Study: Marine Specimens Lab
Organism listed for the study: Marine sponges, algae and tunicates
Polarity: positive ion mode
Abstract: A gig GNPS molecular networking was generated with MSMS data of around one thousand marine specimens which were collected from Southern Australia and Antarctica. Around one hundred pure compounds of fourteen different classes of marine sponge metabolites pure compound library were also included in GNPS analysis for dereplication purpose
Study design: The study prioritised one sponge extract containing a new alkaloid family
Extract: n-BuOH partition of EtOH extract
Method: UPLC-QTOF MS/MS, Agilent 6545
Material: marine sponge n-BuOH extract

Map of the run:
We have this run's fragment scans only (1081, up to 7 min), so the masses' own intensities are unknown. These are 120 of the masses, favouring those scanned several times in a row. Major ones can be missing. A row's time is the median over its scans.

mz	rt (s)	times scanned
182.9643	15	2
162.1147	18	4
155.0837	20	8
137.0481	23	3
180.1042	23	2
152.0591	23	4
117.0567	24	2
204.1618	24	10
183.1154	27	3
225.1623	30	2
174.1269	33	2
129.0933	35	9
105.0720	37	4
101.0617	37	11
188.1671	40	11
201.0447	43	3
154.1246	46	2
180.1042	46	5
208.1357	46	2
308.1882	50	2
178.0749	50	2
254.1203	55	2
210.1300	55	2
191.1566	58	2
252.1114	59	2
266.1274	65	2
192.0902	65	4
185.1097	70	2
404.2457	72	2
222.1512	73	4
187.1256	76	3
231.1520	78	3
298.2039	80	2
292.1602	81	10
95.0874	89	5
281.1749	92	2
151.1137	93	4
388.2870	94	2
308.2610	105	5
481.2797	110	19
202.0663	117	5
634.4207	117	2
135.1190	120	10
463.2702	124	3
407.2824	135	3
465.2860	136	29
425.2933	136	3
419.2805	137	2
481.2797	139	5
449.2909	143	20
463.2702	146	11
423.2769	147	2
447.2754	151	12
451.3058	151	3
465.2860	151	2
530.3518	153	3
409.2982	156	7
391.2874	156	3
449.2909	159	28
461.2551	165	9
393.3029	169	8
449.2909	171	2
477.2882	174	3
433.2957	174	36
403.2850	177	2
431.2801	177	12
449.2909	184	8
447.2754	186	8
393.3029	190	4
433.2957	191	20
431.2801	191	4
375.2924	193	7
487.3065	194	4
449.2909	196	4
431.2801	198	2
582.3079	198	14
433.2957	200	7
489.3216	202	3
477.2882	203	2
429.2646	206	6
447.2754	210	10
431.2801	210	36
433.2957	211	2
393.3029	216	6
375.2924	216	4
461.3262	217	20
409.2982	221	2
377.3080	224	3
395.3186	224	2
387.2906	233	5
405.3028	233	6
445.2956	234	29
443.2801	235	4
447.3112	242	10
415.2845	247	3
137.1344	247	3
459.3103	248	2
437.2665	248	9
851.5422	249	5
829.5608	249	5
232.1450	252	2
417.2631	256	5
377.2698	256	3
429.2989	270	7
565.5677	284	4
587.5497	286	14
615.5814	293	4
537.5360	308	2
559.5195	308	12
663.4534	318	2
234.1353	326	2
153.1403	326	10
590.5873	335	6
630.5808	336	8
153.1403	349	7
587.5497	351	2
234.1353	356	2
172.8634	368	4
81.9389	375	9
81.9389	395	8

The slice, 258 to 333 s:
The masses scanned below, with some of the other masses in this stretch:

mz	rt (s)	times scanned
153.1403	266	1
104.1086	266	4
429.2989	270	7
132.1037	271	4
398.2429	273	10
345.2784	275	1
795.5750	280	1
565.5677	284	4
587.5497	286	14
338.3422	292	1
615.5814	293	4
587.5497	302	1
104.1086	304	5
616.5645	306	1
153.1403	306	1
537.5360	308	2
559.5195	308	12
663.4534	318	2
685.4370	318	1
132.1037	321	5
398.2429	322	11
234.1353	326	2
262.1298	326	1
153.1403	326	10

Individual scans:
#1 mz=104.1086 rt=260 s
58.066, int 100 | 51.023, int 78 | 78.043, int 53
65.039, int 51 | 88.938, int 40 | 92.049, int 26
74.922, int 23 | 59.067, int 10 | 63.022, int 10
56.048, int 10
Fragments with one fitting formula: 58.066 C3H8N+. No confident formula. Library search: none.

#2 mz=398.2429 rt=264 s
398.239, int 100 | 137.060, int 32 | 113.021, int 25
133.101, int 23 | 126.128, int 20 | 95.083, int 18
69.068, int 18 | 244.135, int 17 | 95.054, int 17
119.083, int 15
Fragments with one fitting formula: 126.128 C8H16N+, 69.068 C5H9+. No confident formula. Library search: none.

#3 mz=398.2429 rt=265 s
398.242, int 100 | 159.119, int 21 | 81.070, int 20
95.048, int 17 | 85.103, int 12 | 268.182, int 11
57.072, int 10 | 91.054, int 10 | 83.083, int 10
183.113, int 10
Tentative composition C23H32N3O3+.
Peaks: m/z 398.242 C23H32N3O3+ precursor | m/z 183.113 C9H15N2O2+ | m/z 95.048 C6H7O+ | m/z 91.054 C7H7+ | m/z 81.070 C6H9+
Candidates for C23H31N3O3 [M+H]+, with the chance of each: O=C(O)CCCCON=C(C1CCCCC1)C(Cc1ccccc1)n1ccnc1, p=0.39 | something else, p=0.61

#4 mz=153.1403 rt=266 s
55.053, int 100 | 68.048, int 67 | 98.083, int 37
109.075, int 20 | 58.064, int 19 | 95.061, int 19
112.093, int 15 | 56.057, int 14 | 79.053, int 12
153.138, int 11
Fragments with one fitting formula: 95.061 C5H7N2+. No confident formula. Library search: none.

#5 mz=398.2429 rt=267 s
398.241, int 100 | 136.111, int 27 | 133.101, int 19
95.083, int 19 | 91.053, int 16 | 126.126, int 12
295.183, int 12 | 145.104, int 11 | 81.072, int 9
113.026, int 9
Fragments with one fitting formula: 133.101 C10H13+, 126.126 C8H16N+. No confident formula. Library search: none.

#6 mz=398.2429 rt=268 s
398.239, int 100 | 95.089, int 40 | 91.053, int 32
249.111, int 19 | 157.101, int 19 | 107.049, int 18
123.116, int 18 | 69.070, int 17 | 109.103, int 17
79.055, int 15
Fragments with one fitting formula: 157.101 C12H13+, 79.055 C6H7+, 69.070 C5H9+. No confident formula. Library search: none.

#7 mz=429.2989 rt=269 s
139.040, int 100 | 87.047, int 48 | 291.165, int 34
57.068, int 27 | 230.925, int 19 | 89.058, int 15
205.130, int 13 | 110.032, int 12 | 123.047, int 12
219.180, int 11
Fragments with one fitting formula: 89.058 C4H9O2+. No confident formula. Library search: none.

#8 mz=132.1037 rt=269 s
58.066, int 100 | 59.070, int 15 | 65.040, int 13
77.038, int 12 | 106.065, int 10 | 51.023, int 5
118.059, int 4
Fragments with one fitting formula: 58.066 C3H8N+. No confident formula. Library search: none.

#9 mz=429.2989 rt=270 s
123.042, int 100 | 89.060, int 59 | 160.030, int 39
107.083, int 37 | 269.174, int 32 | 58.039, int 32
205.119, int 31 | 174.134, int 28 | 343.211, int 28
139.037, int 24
Fragments with one fitting formula: 89.060 C4H9O2+. No confident formula. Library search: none.

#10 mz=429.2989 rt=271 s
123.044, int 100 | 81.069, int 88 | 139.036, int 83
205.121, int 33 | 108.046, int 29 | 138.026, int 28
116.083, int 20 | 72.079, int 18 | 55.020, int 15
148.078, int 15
Fragments with one fitting formula: 72.079 C4H10N+. No confident formula. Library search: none.

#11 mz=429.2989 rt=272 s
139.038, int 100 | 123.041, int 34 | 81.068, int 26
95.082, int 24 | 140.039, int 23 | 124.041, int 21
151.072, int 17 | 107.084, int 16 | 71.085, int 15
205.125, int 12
Fragments with one fitting formula: 71.085 C5H11+. No confident formula. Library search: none.

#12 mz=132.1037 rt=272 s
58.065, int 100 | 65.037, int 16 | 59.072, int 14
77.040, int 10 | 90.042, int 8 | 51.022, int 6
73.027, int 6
No confident formula. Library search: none.

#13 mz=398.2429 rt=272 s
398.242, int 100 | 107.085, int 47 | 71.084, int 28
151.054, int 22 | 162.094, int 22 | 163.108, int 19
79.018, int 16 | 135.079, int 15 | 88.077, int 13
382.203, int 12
Fragments with one fitting formula: 107.085 C8H11+, 88.077 C4H10NO+, 79.018 C5H3O+. No confident formula. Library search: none.

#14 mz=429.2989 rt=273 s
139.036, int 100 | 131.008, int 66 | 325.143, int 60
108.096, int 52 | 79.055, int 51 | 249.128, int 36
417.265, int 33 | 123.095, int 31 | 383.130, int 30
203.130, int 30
Fragments with one fitting formula: 79.055 C6H7+. No confident formula. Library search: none.

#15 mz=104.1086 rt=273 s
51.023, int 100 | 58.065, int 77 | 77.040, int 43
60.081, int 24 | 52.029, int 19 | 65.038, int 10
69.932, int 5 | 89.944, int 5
Fragments with one fitting formula: 60.081 C3H10N+, 58.065 C3H8N+. No confident formula. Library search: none.

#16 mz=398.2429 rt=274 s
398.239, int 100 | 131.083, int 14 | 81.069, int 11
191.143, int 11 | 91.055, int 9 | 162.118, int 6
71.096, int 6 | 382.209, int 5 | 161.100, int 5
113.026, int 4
Tentative composition C21H33N3NaO3+. Another ion of the same compound would help confirm this.
Peaks: m/z 398.239 C21H33N3NaO3+ precursor | m/z 382.209 C20H29N3NaO3+ (loss of CH4) | m/z 191.143 C13H19O+ | m/z 91.055 C7H7+ | m/z 81.069 C6H9+

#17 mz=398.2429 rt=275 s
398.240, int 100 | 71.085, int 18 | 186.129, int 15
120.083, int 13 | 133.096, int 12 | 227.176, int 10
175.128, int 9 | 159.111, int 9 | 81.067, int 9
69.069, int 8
Fragments with one fitting formula: 71.085 C5H11+, 69.069 C5H9+. No confident formula. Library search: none.

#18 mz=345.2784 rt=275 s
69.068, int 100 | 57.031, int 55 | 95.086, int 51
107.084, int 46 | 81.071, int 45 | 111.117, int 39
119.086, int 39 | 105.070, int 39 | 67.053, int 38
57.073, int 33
Tentative composition C23H37O2+.

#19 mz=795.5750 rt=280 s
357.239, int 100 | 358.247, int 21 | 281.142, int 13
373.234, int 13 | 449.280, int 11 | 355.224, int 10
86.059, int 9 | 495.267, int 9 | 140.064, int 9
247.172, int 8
Fragments with one fitting formula: 86.059 C4H8NO+. No confident formula. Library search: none.

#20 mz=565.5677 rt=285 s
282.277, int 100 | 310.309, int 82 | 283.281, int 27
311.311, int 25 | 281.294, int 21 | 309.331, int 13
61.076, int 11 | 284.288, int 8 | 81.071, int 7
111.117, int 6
Tentatively N-[2-(hexadecanoylamino)ethyl]octadecanamide, CCCCCCCCCCCCCCCCCC(=O)NCCNC(=O)CCCCCCCCCCCCCCC or a related isomer (C36H72N2O2, [M+H]+).
Peaks: m/z 310.309 C20H40NO+ | m/z 282.277 C18H36NO+ | m/z 281.294 C18H37N2+ | m/z 111.117 C8H15+ | m/z 81.071 C6H9+ | m/z 61.076 C2H9N2+

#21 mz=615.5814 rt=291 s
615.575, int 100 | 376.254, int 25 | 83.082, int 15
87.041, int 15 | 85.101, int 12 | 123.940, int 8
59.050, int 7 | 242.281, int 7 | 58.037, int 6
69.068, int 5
Tentative composition C38H76N2NaO2+. Another ion of the same compound would help confirm this.

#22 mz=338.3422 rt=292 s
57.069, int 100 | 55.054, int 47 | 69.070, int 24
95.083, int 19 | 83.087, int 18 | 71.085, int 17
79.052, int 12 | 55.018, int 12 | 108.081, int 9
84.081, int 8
The ion is C22H44NO+.
Peaks: m/z 108.081 C7H10N+ | m/z 84.081 C5H10N+ | m/z 83.087 C6H11+ | m/z 71.085 C5H11+ | m/z 69.070 C5H9+ | m/z 57.069 C4H9+ | m/z 55.054 C4H7+ | m/z 55.018 C3H3O+

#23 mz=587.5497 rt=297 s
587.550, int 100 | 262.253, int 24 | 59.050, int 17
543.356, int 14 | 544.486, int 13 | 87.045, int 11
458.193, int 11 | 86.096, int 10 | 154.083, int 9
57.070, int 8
Comes out with scan 20, and together they fit one molecule, C36H72N2O2, as [M+H]+ there and [M+Na]+ here. The ion is then C36H72N2NaO2+.
Peaks: m/z 587.550 C36H72N2NaO2+ precursor | m/z 262.253 C18H32N+ | m/z 154.083 C6H13NNaO2+ | m/z 87.045 C4H7O2+ | m/z 86.096 C5H12N+ | m/z 59.050 C3H7O+ | m/z 57.070 C4H9+

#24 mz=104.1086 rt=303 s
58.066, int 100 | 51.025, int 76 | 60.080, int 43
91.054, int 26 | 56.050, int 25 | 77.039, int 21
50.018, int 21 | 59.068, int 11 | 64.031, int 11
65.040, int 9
Mass differences fit C2H6O to 58.066. Fragments with one fitting formula: 58.066 C3H8N+. No confident formula. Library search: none.

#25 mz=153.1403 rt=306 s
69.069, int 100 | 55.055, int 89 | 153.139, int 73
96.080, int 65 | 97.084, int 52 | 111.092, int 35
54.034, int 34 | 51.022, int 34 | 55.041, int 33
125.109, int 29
Mass differences fit C2H4 to 125.109. Fragments with one fitting formula: 111.092 C6H11N2+, 55.055 C4H7+, 54.034 C3H4N+. No confident formula. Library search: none.

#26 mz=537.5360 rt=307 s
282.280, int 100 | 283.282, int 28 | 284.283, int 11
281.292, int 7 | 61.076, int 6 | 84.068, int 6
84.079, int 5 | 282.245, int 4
Tentatively N-[2-(hexadecanoylamino)ethyl]hexadecanamide, CCCCCCCCCCCCCCCC(=O)NCCNC(=O)CCCCCCCCCCCCCCC or a related isomer (C34H68N2O2, [M+H]+). This scan alone may not settle the call.
Peaks: m/z 282.280 C18H36NO+ | m/z 61.076 C2H9N2+

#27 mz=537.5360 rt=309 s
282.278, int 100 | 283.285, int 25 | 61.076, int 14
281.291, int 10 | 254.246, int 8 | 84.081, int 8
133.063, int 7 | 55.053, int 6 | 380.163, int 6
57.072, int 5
Likely formula C34H68N2O2 ([M+H]+, ion C34H69N2O2+).
Peaks: m/z 282.278 C18H36NO+ | m/z 254.246 C16H32NO+ | m/z 84.081 C5H10N+ | m/z 61.076 C2H9N2+ | m/z 55.053 C4H7+
Candidates for C34H68N2O2 [M+H]+, with the chance of each: N-[2-(hexadecanoylamino)ethyl]hexadecanamide, CCCCCCCCCCCCCCCC(=O)NCCNC(=O)CCCCCCCCCCCCCCC, p=0.50 | something else, p=0.50

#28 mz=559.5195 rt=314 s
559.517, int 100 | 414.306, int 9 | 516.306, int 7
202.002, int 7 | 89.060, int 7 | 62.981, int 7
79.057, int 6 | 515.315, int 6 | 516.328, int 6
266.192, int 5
Appears at about the same time as scan 26, and together they fit one molecule, C34H68N2O2, as [M+H]+ there and [M+Na]+ here. That would make the ion C34H68N2NaO2+.

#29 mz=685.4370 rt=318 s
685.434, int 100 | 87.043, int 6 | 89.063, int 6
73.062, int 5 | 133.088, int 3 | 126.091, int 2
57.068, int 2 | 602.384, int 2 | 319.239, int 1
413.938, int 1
Tentative composition C42H63NaO4P+. Another ion of the same compound would help confirm this.

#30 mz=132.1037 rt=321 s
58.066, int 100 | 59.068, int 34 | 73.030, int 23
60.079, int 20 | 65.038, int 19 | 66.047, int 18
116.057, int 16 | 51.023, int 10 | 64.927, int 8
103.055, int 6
Mass differences fit C3H9N to 73.030. Fragments with one fitting formula: 73.030 C3H5O2+, 58.066 C3H8N+. No confident formula. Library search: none.

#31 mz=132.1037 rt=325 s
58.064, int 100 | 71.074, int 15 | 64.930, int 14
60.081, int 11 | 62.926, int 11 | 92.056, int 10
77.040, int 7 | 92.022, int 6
No confident formula. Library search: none.

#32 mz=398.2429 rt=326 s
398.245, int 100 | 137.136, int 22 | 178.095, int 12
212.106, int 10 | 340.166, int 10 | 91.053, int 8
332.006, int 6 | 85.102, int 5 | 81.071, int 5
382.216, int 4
Fragments with one fitting formula: 85.102 C6H13+, 81.071 C6H9+. No confident formula. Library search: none.

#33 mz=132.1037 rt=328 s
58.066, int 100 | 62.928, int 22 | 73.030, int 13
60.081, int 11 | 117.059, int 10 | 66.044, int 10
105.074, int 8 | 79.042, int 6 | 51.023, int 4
Mass differences fit C3H9N to 73.030. Fragments with one fitting formula: 73.030 C3H5O2+, 60.081 C3H10N+, 58.066 C3H8N+. No confident formula. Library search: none.

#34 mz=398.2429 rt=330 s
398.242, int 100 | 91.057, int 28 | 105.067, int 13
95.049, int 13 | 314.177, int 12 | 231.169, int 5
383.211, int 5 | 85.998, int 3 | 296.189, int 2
Tentative composition C23H32N3O3+. This scan alone may not settle the call.
Peaks: m/z 398.242 C23H32N3O3+ precursor | m/z 314.177 C19H24NO3+ (loss of C4H8N2) | m/z 231.169 C11H23N2O3+ | m/z 105.067 C3H9N2O2+ | m/z 95.049 C6H7O+

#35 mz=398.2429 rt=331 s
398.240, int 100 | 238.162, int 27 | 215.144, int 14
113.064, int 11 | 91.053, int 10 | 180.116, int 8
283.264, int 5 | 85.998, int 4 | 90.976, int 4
Tentative composition C23H32N3O3+. This scan alone may not settle the call.

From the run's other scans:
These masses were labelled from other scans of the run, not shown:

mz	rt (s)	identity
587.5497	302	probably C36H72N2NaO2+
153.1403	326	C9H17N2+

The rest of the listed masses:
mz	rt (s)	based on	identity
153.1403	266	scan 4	unknown
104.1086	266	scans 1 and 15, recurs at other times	unknown (perhaps background, or a peak's tail)
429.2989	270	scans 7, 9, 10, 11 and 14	unknown
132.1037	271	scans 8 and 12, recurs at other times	unknown (perhaps background, or a peak's tail)
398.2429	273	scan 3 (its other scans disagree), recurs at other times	tentatively C23H32N3O3+ (perhaps background, or a peak's tail)
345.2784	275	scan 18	tentatively C23H37O2+
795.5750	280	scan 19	unknown
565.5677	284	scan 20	tentatively N-[2-(hexadecanoylamino)ethyl]octadecanamide or an isomer, C36H72N2O2 [M+H]+, usually a lab contaminant
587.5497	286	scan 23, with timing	probably [M+Na]+ of the molecule that gives 565.5677 (tentatively N-[2-(hexadecanoylamino)ethyl]octadecanamide or an isomer), usually a lab contaminant
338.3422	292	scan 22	C22H44NO+
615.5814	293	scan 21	tentatively C38H76N2NaO2+
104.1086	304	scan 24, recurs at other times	unknown (perhaps background, or a peak's tail)
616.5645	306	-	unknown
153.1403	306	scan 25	unknown
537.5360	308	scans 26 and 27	tentatively N-[2-(hexadecanoylamino)ethyl]hexadecanamide or an isomer, C34H68N2O2 [M+H]+, usually a lab contaminant
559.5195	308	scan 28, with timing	probably [M+Na]+ of the molecule that gives 537.5360 (tentatively N-[2-(hexadecanoylamino)ethyl]hexadecanamide or an isomer), usually a lab contaminant
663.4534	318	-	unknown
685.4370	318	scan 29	tentatively C42H63NaO4P+
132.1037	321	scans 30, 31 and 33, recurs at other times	unknown (perhaps background, or a peak's tail)
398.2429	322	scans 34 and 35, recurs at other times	tentatively C23H32N3O3+ (perhaps background, or a peak's tail)
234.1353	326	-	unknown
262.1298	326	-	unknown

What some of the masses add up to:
- At 284 s, 2 masses probably come from one molecule, tentatively N-[2-(hexadecanoylamino)ethyl]octadecanamide or an isomer (C36H72N2O2), usually a lab contaminant: 565.5677 [M+H]+ and 587.5497 [M+Na]+.
- At 308 s, 2 masses probably come from one molecule, tentatively N-[2-(hexadecanoylamino)ethyl]hexadecanamide or an isomer (C34H68N2O2), usually a lab contaminant: 537.5360 [M+H]+ and 559.5195 [M+Na]+.